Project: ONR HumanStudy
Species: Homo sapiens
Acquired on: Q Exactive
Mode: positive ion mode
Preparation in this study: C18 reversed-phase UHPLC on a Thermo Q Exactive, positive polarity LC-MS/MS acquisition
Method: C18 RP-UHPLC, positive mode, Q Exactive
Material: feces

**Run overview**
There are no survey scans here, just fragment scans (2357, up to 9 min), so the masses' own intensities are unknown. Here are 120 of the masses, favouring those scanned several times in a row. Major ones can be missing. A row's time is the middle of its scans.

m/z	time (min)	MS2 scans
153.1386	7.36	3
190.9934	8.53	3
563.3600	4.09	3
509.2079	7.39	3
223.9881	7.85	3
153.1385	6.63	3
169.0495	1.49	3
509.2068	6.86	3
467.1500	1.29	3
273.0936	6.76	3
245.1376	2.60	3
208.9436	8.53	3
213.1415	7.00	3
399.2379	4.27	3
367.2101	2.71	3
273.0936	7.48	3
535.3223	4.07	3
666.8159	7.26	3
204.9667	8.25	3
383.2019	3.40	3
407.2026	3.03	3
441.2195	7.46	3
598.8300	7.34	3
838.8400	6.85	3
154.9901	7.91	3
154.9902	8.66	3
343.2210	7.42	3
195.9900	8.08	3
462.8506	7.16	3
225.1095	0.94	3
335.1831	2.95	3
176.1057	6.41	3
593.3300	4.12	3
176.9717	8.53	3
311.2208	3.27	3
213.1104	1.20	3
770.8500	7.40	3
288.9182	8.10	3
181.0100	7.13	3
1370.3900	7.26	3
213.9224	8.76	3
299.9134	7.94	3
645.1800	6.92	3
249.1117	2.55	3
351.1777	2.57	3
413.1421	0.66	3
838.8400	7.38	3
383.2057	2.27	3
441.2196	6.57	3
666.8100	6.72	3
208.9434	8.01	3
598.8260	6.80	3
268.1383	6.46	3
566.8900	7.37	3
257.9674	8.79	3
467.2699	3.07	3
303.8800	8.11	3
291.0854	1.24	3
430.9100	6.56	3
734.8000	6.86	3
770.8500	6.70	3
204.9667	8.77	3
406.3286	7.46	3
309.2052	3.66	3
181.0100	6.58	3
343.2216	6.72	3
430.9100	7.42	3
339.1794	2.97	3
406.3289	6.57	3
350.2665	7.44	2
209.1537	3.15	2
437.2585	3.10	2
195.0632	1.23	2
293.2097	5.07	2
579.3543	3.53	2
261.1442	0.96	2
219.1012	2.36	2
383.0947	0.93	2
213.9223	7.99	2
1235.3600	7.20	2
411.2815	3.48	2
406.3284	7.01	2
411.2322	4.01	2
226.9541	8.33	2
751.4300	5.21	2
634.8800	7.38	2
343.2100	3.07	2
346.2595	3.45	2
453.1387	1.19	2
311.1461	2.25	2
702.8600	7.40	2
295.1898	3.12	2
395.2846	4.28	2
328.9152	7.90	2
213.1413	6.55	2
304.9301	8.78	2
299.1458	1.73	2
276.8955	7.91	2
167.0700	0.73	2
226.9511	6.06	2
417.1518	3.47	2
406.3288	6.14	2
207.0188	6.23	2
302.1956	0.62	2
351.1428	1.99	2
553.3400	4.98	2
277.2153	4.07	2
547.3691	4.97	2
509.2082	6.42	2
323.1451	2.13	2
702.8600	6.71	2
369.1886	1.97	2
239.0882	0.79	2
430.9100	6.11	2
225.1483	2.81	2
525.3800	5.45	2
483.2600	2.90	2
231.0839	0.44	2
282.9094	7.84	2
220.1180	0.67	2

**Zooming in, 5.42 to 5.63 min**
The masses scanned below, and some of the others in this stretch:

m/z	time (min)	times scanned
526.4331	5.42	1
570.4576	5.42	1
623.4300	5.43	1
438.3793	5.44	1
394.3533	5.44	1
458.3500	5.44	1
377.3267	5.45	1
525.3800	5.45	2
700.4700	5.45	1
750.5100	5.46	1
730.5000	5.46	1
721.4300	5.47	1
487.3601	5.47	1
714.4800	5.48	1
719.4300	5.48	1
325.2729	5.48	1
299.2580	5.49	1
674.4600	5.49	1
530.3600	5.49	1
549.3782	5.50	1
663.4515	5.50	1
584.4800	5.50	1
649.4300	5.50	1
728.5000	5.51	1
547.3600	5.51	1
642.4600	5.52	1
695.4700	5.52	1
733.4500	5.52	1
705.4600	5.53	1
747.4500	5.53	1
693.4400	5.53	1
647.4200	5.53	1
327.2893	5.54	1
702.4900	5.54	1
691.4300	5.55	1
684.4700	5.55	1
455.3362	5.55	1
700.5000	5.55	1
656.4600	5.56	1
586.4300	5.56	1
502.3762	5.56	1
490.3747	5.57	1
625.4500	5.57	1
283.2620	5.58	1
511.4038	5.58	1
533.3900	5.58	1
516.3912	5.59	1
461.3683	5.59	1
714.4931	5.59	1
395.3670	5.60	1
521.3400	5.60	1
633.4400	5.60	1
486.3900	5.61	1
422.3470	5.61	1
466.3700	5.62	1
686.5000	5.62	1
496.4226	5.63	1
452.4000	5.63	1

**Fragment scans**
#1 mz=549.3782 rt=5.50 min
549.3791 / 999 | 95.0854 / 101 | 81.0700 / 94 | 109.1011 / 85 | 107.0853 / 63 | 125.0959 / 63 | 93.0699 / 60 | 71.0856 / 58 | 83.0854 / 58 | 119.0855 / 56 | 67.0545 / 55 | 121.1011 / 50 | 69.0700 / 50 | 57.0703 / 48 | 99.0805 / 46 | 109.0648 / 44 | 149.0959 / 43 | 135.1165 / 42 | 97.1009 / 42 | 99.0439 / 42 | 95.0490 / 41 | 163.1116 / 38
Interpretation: Formula only (level 4): ion C32H53O7+; adduct uncertain.
Assigned peaks: 549.3791: precursor; 163.1116: C11H15O+; 135.1165: C10H15+; 119.0855: C9H11+; 109.1011: C8H13+; 109.0648: C7H9O+; 107.0853: C8H11+; 99.0805: C6H11O+; 99.0439: C5H7O2+; 97.1009: C7H13+; 95.0854: C7H11+; 95.0490: C6H7O+; 93.0699: C7H9+; 83.0854: C6H11+; 81.0700: C6H9+; 71.0856: C5H11+; 69.0700: C5H9+; 67.0545: C5H7+; 57.0703: C4H9+

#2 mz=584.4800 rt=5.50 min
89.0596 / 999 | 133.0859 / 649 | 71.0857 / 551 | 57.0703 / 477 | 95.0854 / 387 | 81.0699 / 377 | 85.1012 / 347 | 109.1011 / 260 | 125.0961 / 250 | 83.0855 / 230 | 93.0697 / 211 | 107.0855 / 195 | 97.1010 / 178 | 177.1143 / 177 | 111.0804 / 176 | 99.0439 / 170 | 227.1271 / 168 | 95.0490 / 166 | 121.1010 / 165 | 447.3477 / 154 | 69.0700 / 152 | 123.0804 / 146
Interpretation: Fragments with one fitting formula: 109.1011 C8H13+, 107.0855 C8H11+, 97.1010 C7H13+, 95.0854 C7H11+, 93.0697 C7H9+, 89.0596 C4H9O2+, 85.1012 C6H13+, 83.0855 C6H11+, 81.0699 C6H9+, 71.0857 C5H11+, 69.0700 C5H9+, 57.0703 C4H9+. Possible markers: 89.0596 (polyethylene glycol unit).

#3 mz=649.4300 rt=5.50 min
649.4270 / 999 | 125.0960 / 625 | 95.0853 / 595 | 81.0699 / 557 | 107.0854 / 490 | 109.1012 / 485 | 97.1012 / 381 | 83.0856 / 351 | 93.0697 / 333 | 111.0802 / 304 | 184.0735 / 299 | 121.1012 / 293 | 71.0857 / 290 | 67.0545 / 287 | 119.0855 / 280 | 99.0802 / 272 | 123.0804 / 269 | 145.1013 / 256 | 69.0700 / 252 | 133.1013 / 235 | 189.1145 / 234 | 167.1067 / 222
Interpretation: Fragments with one fitting formula: 145.1013 C11H13+, 133.1013 C10H13+, 119.0855 C9H11+, 109.1012 C8H13+, 107.0854 C8H11+, 97.1012 C7H13+, 95.0853 C7H11+, 93.0697 C7H9+, 83.0856 C6H11+, 81.0699 C6H9+, 71.0857 C5H11+, 69.0700 C5H9+, 67.0545 C5H7+. Tentative formulas, best first: C37H61O9+, score 0.18. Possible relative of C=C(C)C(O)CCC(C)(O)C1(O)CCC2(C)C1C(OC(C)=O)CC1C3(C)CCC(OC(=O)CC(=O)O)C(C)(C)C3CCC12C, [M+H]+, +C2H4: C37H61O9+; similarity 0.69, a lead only.

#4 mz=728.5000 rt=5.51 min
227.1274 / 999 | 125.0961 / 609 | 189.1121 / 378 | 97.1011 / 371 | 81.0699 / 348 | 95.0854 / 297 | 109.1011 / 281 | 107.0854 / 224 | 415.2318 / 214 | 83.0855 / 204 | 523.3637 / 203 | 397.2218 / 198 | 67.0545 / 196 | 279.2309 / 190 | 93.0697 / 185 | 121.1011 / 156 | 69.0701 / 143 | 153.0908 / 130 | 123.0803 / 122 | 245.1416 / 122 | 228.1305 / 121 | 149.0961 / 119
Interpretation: Best ion formula, uncertain: C39H70NO11+.
Assigned peaks: 523.3637: C30H51O7+; 415.2318: C21H35O8+; 397.2218: C21H33O7+; 279.2309: C18H31O2+; 227.1274: C12H19O4+; 189.1121: C9H17O4+; 153.0908: C9H13O2+; 109.1011: C8H13+; 107.0854: C8H11+; 97.1011: C7H13+; 95.0854: C7H11+; 93.0697: C7H9+; 83.0855: C6H11+; 81.0699: C6H9+; 69.0701: C5H9+; 67.0545: C5H7+

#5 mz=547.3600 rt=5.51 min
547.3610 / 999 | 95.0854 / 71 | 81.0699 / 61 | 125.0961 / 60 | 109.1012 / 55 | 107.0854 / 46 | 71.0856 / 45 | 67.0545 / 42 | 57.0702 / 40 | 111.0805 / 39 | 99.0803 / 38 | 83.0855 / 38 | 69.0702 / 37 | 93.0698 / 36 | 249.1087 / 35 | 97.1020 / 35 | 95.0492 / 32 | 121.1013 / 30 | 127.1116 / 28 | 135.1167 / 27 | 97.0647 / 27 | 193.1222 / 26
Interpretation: C30H52NaO7+; most likely C30H52O7 as [M+Na]+. No structure assigned. A better scan would help confirm this.
Assigned peaks: 547.3610: precursor; 249.1087: C12H18NaO4+; 193.1222: C12H17O2+; 135.1167: C10H15+; 127.1116: C8H15O+; 111.0805: C7H11O+; 109.1012: C8H13+; 107.0854: C8H11+; 99.0803: C6H11O+; 97.1020: C7H13+; 97.0647: C6H9O+; 95.0854: C7H11+; 95.0492: C6H7O+; 93.0698: C7H9+; 83.0855: C6H11+; 81.0699: C6H9+; 71.0856: C5H11+; 69.0702: C5H9+; 67.0545: C5H7+; 57.0702: C4H9+

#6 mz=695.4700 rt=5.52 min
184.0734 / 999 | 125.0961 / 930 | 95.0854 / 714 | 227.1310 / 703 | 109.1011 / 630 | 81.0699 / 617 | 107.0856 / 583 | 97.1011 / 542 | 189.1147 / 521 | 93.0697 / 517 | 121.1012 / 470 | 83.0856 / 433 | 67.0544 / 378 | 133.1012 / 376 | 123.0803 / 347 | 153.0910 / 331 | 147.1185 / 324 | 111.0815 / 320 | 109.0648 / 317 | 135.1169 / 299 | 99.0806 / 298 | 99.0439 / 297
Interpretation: Fragments with one fitting formula: 135.1169 C10H15+, 133.1012 C10H13+, 111.0815 C7H11O+, 109.1011 C8H13+, 107.0856 C8H11+, 97.1011 C7H13+, 95.0854 C7H11+, 93.0697 C7H9+, 83.0856 C6H11+, 81.0699 C6H9+, 67.0544 C5H7+.

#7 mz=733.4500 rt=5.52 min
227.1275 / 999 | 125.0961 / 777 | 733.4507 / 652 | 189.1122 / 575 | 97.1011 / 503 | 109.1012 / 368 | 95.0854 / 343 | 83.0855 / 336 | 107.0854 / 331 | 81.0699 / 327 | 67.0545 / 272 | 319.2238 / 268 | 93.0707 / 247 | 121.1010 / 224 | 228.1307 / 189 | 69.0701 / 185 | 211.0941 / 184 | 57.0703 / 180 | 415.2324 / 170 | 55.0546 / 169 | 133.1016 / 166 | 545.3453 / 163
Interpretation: Best ion formula, uncertain: C39H66NaO11+.
Assigned peaks: 733.4507: precursor; 319.2238: C18H32NaO3+; 227.1275: C12H19O4+; 211.0941: C9H16NaO4+; 189.1122: C9H17O4+; 133.1016: C10H13+; 109.1012: C8H13+; 107.0854: C8H11+; 97.1011: C7H13+; 95.0854: C7H11+; 93.0707: C7H9+; 83.0855: C6H11+; 81.0699: C6H9+; 69.0701: C5H9+; 67.0545: C5H7+; 57.0703: C4H9+; 55.0546: C4H7+

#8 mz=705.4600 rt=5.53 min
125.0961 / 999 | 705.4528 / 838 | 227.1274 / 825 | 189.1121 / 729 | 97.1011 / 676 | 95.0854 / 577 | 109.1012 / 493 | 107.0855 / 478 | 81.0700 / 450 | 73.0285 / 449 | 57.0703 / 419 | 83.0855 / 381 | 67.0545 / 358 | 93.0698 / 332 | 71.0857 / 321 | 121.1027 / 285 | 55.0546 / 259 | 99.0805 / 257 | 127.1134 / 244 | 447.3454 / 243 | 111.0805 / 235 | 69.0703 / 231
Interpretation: Best ion formula, uncertain: C38H66NaO10+.
Assigned peaks: 705.4528: precursor; 227.1274: C12H19O4+; 189.1121: C9H17O4+; 111.0805: C7H11O+; 109.1012: C8H13+; 107.0855: C8H11+; 99.0805: C6H11O+; 97.1011: C7H13+; 95.0854: C7H11+; 93.0698: C7H9+; 83.0855: C6H11+; 81.0700: C6H9+; 73.0285: C3H5O2+; 71.0857: C5H11+; 69.0703: C5H9+; 67.0545: C5H7+; 57.0703: C4H9+; 55.0546: C4H7+

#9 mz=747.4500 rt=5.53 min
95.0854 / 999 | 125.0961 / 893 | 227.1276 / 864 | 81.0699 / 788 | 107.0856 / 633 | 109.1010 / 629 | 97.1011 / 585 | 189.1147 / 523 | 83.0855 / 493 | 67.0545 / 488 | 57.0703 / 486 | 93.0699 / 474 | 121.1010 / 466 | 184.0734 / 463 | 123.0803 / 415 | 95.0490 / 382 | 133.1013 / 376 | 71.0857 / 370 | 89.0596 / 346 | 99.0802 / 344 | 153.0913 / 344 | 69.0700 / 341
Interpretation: Fragments with one fitting formula: 133.1013 C10H13+, 109.1010 C8H13+, 107.0856 C8H11+, 97.1011 C7H13+, 95.0854 C7H11+, 93.0699 C7H9+, 89.0596 C4H9O2+, 83.0855 C6H11+, 81.0699 C6H9+, 71.0857 C5H11+, 69.0700 C5H9+, 67.0545 C5H7+, 57.0703 C4H9+. Possible markers: 89.0596 (polyethylene glycol unit). Tentative formulas, best first: C38H67O14+, score 0.18.

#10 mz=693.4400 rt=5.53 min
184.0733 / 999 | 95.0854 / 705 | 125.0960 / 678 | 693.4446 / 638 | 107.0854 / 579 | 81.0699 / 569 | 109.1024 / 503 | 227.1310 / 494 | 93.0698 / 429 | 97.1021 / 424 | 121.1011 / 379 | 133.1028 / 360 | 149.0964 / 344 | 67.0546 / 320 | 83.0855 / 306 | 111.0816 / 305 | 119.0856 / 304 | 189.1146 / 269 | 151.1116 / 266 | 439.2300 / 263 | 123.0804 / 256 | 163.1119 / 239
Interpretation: Fragments with one fitting formula: 119.0856 C9H11+, 111.0816 C7H11O+, 109.1024 C8H13+, 107.0854 C8H11+, 97.1021 C7H13+, 95.0854 C7H11+, 93.0698 C7H9+, 83.0855 C6H11+, 81.0699 C6H9+, 67.0546 C5H7+.

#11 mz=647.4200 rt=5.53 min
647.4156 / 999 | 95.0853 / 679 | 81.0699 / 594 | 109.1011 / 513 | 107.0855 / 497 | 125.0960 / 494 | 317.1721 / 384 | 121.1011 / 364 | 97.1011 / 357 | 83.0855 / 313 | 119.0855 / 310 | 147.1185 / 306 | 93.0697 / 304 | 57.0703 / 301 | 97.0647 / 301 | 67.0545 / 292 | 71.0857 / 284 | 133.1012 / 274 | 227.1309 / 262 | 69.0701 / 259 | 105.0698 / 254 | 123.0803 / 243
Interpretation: Fragments with one fitting formula: 133.1012 C10H13+, 119.0855 C9H11+, 109.1011 C8H13+, 107.0855 C8H11+, 105.0698 C8H9+, 97.1011 C7H13+, 95.0853 C7H11+, 93.0697 C7H9+, 83.0855 C6H11+, 81.0699 C6H9+, 71.0857 C5H11+, 69.0701 C5H9+, 67.0545 C5H7+, 57.0703 C4H9+. Tentative formulas, best first: C30H63O14+, score 0.26.

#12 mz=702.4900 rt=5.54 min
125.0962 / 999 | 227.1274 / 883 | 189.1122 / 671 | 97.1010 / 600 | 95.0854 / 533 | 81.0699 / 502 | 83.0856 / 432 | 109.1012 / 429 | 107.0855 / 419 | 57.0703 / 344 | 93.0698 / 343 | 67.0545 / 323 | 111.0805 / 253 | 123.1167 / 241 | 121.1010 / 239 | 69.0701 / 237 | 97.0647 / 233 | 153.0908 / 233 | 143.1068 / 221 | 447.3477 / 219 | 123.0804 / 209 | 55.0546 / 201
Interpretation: Fragments with one fitting formula: 123.1167 C9H15+, 109.1012 C8H13+, 107.0855 C8H11+, 97.1010 C7H13+, 95.0854 C7H11+, 93.0698 C7H9+, 83.0856 C6H11+, 81.0699 C6H9+, 69.0701 C5H9+, 67.0545 C5H7+, 57.0703 C4H9+, 55.0546 C4H7+. Tentative formulas, best first: C41H68NO8+, score 0.10.

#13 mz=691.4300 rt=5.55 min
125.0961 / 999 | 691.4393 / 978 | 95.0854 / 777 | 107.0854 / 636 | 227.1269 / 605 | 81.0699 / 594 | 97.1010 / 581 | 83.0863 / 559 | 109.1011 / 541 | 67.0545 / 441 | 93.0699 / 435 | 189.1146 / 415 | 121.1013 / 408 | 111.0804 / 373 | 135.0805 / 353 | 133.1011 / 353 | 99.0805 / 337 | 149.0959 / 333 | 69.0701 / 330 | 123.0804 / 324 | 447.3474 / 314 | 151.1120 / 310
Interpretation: Fragments with one fitting formula: 133.1011 C10H13+, 109.1011 C8H13+, 107.0854 C8H11+, 97.1010 C7H13+, 95.0854 C7H11+, 93.0699 C7H9+, 83.0863 C6H11+, 81.0699 C6H9+, 69.0701 C5H9+, 67.0545 C5H7+.

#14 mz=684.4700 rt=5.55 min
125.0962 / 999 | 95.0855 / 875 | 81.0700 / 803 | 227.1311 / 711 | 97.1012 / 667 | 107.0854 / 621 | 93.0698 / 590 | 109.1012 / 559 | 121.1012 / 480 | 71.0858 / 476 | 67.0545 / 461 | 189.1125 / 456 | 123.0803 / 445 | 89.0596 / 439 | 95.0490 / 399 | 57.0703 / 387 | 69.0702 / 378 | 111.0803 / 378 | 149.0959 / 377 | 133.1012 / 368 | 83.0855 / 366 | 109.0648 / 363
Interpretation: Fragments with one fitting formula: 133.1012 C10H13+, 109.1012 C8H13+, 107.0854 C8H11+, 97.1012 C7H13+, 95.0855 C7H11+, 93.0698 C7H9+, 89.0596 C4H9O2+, 83.0855 C6H11+, 81.0700 C6H9+, 71.0858 C5H11+, 69.0702 C5H9+, 67.0545 C5H7+, 57.0703 C4H9+. Possible markers: 89.0596 (polyethylene glycol unit). Tentative formulas, best first: C37H66NO10+, score 0.08.

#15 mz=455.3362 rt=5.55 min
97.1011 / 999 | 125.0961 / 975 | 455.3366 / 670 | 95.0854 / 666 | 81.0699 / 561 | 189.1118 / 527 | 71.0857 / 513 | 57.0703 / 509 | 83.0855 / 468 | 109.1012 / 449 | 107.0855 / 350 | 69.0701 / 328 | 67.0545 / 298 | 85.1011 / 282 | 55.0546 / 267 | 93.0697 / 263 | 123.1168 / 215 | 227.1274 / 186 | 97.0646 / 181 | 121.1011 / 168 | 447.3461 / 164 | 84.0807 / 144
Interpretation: Fragments with one fitting formula: 123.1168 C9H15+, 109.1012 C8H13+, 107.0855 C8H11+, 97.1011 C7H13+, 95.0854 C7H11+, 93.0697 C7H9+, 85.1011 C6H13+, 84.0807 C5H10N+, 83.0855 C6H11+, 81.0699 C6H9+, 71.0857 C5H11+, 69.0701 C5H9+, 67.0545 C5H7+, 57.0703 C4H9+, 55.0546 C4H7+.

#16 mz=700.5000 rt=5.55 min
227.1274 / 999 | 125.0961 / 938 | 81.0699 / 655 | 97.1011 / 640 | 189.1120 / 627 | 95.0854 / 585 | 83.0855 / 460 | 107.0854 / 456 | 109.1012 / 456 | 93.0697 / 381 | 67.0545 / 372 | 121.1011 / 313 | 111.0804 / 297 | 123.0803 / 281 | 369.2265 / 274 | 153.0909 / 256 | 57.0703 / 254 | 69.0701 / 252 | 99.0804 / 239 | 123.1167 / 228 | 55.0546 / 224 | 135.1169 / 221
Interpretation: Best ion formula, uncertain: C38H70NO10+.
Assigned peaks: 369.2265: C20H33O6+; 227.1274: C12H19O4+; 189.1120: C9H17O4+; 153.0909: C9H13O2+; 135.1169: C10H15+; 123.1167: C9H15+; 111.0804: C7H11O+; 109.1012: C8H13+; 107.0854: C8H11+; 99.0804: C6H11O+; 97.1011: C7H13+; 95.0854: C7H11+; 93.0697: C7H9+; 83.0855: C6H11+; 81.0699: C6H9+; 69.0701: C5H9+; 67.0545: C5H7+; 57.0703: C4H9+; 55.0546: C4H7+

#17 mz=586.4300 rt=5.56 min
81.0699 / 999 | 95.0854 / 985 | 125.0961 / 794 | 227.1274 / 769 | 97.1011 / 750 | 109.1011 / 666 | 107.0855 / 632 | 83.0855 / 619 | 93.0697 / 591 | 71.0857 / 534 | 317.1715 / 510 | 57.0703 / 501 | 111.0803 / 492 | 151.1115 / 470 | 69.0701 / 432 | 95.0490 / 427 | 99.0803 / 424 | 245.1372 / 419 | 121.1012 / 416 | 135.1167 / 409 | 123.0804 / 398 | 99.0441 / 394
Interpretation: Fragments with one fitting formula: 135.1167 C10H15+, 109.1011 C8H13+, 107.0855 C8H11+, 97.1011 C7H13+, 95.0854 C7H11+, 93.0697 C7H9+, 83.0855 C6H11+, 81.0699 C6H9+, 71.0857 C5H11+, 69.0701 C5H9+, 57.0703 C4H9+. Tentative formulas, best first: C32H60NO8+, score 0.34.

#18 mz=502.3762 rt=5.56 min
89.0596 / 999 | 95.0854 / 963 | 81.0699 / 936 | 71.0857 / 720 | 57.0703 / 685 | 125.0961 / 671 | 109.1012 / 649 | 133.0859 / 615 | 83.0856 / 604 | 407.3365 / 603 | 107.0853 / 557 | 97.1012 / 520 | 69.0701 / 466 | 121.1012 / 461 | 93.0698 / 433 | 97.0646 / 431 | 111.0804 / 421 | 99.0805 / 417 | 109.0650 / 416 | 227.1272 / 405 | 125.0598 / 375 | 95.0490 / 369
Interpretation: Best ion formula, uncertain: C27H52NO7+. A better scan would help confirm this.
Assigned peaks: 407.3365: C22H47O6+ loss of C5H5NO; 227.1272: C12H19O4+; 125.0598: C7H9O2+; 111.0804: C7H11O+; 109.1012: C8H13+; 109.0650: C7H9O+; 107.0853: C8H11+; 99.0805: C6H11O+; 97.1012: C7H13+; 97.0646: C6H9O+; 95.0854: C7H11+; 95.0490: C6H7O+; 93.0698: C7H9+; 83.0856: C6H11+; 81.0699: C6H9+; 71.0857: C5H11+; 69.0701: C5H9+; 57.0703: C4H9+

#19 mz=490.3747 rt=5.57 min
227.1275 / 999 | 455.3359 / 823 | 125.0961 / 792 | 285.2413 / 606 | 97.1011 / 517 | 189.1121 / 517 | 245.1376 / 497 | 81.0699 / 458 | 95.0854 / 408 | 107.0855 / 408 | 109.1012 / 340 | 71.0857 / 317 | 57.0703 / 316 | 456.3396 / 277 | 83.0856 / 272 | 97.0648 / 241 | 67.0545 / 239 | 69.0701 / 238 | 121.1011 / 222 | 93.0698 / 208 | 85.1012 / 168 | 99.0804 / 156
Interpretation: Best ion formula, uncertain: C26H52NO7+.
Assigned peaks: 455.3359: C26H47O6+ loss of H2O + NH3; 285.2413: C17H33O3+; 245.1376: C12H21O5+; 227.1275: C12H19O4+; 189.1121: C9H17O4+; 109.1012: C8H13+; 107.0855: C8H11+; 99.0804: C6H11O+; 97.1011: C7H13+; 97.0648: C6H9O+; 95.0854: C7H11+; 93.0698: C7H9+; 85.1012: C6H13+; 83.0856: C6H11+; 81.0699: C6H9+; 71.0857: C5H11+; 69.0701: C5H9+; 67.0545: C5H7+; 57.0703: C4H9+

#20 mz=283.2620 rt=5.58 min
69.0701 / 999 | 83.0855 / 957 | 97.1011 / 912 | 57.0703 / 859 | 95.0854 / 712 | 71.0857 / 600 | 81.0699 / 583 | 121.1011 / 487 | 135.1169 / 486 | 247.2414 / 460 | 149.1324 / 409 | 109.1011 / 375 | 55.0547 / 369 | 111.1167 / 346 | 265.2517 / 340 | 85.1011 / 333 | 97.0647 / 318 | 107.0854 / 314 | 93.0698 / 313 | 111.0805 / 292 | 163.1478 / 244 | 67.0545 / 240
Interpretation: Best ion formula, uncertain: C18H35O2+.
Assigned peaks: 265.2517: C18H33O+ loss of H2O; 247.2414: C18H31+ loss of 2 H2O; 149.1324: C11H17+; 135.1169: C10H15+; 111.1167: C8H15+; 111.0805: C7H11O+; 109.1011: C8H13+; 107.0854: C8H11+; 97.1011: C7H13+; 97.0647: C6H9O+; 95.0854: C7H11+; 93.0698: C7H9+; 85.1011: C6H13+; 83.0855: C6H11+; 81.0699: C6H9+; 71.0857: C5H11+; 69.0701: C5H9+; 67.0545: C5H7+; 57.0703: C4H9+; 55.0547: C4H7+

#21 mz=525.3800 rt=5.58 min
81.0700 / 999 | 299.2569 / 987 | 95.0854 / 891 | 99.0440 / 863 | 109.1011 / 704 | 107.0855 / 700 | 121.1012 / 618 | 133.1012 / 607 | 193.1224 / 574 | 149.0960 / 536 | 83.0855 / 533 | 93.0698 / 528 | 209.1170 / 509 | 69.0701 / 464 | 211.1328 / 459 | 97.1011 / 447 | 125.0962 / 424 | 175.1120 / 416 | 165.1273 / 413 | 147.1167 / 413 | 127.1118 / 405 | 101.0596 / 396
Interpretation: Elutes with scan 5, and the two masses fit one molecule, C30H52O7, as [M+Na]+ there and [M+H]+ here. Going by this scan only: Fragments with one fitting formula: 147.1167 C11H15+, 133.1012 C10H13+, 109.1011 C8H13+, 107.0855 C8H11+, 97.1011 C7H13+, 95.0854 C7H11+, 93.0698 C7H9+, 83.0855 C6H11+, 81.0700 C6H9+, 69.0701 C5H9+. Tentative formulas, best first: C30H53O7+, score 0.33.

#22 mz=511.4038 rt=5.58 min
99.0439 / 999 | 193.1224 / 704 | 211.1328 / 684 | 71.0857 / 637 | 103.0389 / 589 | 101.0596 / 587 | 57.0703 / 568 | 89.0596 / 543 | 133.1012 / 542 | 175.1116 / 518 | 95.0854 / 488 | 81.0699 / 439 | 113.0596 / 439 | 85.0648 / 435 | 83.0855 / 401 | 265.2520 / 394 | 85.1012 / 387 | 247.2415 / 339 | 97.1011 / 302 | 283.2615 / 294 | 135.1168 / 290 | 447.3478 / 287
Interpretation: Fragments with one fitting formula: 135.1168 C10H15+, 133.1012 C10H13+, 103.0389 C4H7O3+, 97.1011 C7H13+, 95.0854 C7H11+, 89.0596 C4H9O2+, 85.1012 C6H13+, 83.0855 C6H11+, 81.0699 C6H9+, 71.0857 C5H11+, 57.0703 C4H9+. Possible markers: 89.0596 (polyethylene glycol unit).

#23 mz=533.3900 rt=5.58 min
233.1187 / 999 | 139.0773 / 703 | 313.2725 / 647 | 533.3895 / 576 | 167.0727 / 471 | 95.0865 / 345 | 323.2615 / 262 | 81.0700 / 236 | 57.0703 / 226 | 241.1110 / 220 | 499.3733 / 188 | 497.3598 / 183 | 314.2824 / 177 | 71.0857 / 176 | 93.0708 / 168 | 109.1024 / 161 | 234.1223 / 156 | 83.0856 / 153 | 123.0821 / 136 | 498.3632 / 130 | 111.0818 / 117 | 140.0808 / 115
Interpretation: Fragments with one fitting formula: 111.0818 C7H11O+, 109.1024 C8H13+, 95.0865 C7H11+, 93.0708 C7H9+, 83.0856 C6H11+, 81.0700 C6H9+, 71.0857 C5H11+, 57.0703 C4H9+.

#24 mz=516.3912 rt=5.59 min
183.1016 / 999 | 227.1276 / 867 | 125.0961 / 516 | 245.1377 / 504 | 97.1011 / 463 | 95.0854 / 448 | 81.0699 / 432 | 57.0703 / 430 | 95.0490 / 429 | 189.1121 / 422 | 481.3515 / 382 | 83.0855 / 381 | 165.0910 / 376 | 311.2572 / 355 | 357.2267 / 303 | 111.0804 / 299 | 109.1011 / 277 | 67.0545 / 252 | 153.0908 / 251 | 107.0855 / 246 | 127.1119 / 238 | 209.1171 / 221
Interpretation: Best ion formula, uncertain: C28H54NO7+.
Assigned peaks: 481.3515: C28H49O6+ loss of H2O + NH3; 357.2267: C19H33O6+; 311.2572: C19H35O3+; 245.1377: C12H21O5+; 227.1276: C12H19O4+; 209.1171: C12H17O3+; 189.1121: C9H17O4+; 183.1016: C10H15O3+; 165.0910: C10H13O2+; 153.0908: C9H13O2+; 127.1119: C8H15O+; 111.0804: C7H11O+; 109.1011: C8H13+; 107.0855: C8H11+; 97.1011: C7H13+; 95.0854: C7H11+; 95.0490: C6H7O+; 83.0855: C6H11+; 81.0699: C6H9+; 67.0545: C5H7+; 57.0703: C4H9+

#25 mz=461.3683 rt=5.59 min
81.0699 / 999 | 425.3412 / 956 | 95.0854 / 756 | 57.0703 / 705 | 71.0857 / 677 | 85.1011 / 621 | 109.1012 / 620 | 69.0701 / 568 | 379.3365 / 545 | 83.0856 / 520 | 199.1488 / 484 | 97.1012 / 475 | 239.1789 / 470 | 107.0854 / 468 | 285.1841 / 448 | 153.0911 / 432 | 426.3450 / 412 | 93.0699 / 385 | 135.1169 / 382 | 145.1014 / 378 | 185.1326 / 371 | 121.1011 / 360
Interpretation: Fragments with one fitting formula: 145.1014 C11H13+, 135.1169 C10H15+, 109.1012 C8H13+, 107.0854 C8H11+, 97.1012 C7H13+, 95.0854 C7H11+, 93.0699 C7H9+, 85.1011 C6H13+, 83.0856 C6H11+, 81.0699 C6H9+, 71.0857 C5H11+, 69.0701 C5H9+, 57.0703 C4H9+.

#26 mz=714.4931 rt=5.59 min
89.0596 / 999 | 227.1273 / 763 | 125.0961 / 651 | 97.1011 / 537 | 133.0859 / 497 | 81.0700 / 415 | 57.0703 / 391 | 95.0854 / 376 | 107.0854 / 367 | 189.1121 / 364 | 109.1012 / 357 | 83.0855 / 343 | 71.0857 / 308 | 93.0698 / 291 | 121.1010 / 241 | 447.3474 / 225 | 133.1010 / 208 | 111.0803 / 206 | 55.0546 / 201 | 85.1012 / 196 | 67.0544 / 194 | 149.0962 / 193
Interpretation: Fragments with one fitting formula: 133.1010 C10H13+, 109.1012 C8H13+, 107.0854 C8H11+, 97.1011 C7H13+, 95.0854 C7H11+, 93.0698 C7H9+, 89.0596 C4H9O2+, 85.1012 C6H13+, 83.0855 C6H11+, 81.0700 C6H9+, 71.0857 C5H11+, 67.0544 C5H7+, 57.0703 C4H9+, 55.0546 C4H7+. Possible markers: 89.0596 (polyethylene glycol unit).

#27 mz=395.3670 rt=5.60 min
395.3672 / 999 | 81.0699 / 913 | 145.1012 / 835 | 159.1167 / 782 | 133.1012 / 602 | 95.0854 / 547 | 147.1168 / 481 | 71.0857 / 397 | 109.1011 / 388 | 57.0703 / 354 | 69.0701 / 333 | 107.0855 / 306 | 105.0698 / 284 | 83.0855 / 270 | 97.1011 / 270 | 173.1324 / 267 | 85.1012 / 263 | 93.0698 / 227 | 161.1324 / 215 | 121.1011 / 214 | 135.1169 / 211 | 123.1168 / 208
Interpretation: C29H47+; most likely C29H50O2 as [M+H-2H2O]+. No structure assigned.
Assigned peaks: 395.3672: precursor; 173.1324: C13H17+; 161.1324: C12H17+; 159.1167: C12H15+; 147.1168: C11H15+; 145.1012: C11H13+; 135.1169: C10H15+; 133.1012: C10H13+; 123.1168: C9H15+; 109.1011: C8H13+; 107.0855: C8H11+; 105.0698: C8H9+; 97.1011: C7H13+; 95.0854: C7H11+; 93.0698: C7H9+; 85.1012: C6H13+; 83.0855: C6H11+; 81.0699: C6H9+; 71.0857: C5H11+; 69.0701: C5H9+; 57.0703: C4H9+

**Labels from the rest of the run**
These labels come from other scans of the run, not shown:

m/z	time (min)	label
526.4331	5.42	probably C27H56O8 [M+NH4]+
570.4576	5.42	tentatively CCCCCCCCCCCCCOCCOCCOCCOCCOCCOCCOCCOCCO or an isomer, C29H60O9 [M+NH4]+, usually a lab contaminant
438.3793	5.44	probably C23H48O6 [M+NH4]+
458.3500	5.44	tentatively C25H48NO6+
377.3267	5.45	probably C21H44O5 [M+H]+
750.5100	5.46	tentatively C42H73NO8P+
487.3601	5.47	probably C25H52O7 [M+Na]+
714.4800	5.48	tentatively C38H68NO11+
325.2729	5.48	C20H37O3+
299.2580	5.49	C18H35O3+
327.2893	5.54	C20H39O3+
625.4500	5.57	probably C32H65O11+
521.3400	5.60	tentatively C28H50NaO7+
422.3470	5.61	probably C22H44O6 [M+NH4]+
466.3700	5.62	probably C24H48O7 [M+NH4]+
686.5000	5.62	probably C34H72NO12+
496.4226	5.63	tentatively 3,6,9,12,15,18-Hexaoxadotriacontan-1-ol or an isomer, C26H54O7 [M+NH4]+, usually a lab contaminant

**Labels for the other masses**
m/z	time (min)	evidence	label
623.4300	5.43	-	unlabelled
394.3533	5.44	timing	probably [M+NH4]+ of the molecule that gives 377.3267 (C21H44O5)
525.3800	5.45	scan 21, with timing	probably [M+H]+ of the molecule that gives 547.3600 (C30H52O7)
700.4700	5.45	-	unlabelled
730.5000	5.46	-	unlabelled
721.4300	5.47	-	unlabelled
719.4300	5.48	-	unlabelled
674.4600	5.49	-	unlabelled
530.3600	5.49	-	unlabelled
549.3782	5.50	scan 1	C32H53O7+
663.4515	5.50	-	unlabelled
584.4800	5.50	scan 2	unlabelled
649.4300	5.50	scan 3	unlabelled
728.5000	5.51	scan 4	tentatively C39H70NO11+
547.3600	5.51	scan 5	probably C30H52O7 [M+Na]+
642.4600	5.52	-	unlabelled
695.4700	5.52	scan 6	unlabelled
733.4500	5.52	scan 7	tentatively C39H66NaO11+
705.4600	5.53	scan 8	tentatively C38H66NaO10+
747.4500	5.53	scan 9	unlabelled
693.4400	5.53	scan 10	unlabelled
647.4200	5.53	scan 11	unlabelled
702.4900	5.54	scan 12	unlabelled
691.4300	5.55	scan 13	unlabelled
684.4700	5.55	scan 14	unlabelled
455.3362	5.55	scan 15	unlabelled
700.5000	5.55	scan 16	tentatively C38H70NO10+
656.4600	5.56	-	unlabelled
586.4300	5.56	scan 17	unlabelled
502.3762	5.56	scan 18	tentatively C27H52NO7+
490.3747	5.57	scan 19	tentatively C26H52NO7+
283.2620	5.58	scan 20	tentatively C18H35O2+
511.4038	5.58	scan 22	unlabelled
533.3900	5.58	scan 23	unlabelled
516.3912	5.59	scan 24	tentatively C28H54NO7+
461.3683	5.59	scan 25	unlabelled
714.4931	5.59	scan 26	unlabelled
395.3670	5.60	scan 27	probably C29H50O2 [M+H-2H2O]+
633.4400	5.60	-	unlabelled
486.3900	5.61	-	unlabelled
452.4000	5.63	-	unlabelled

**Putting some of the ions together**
- At 5.45 min, 2 masses probably come from one molecule, C21H44O5: 377.3267 [M+H]+ and 394.3533 [M+NH4]+.
- At 5.51 min, 2 masses probably come from one molecule, C30H52O7: 547.3600 [M+Na]+ and 525.3800 [M+H]+.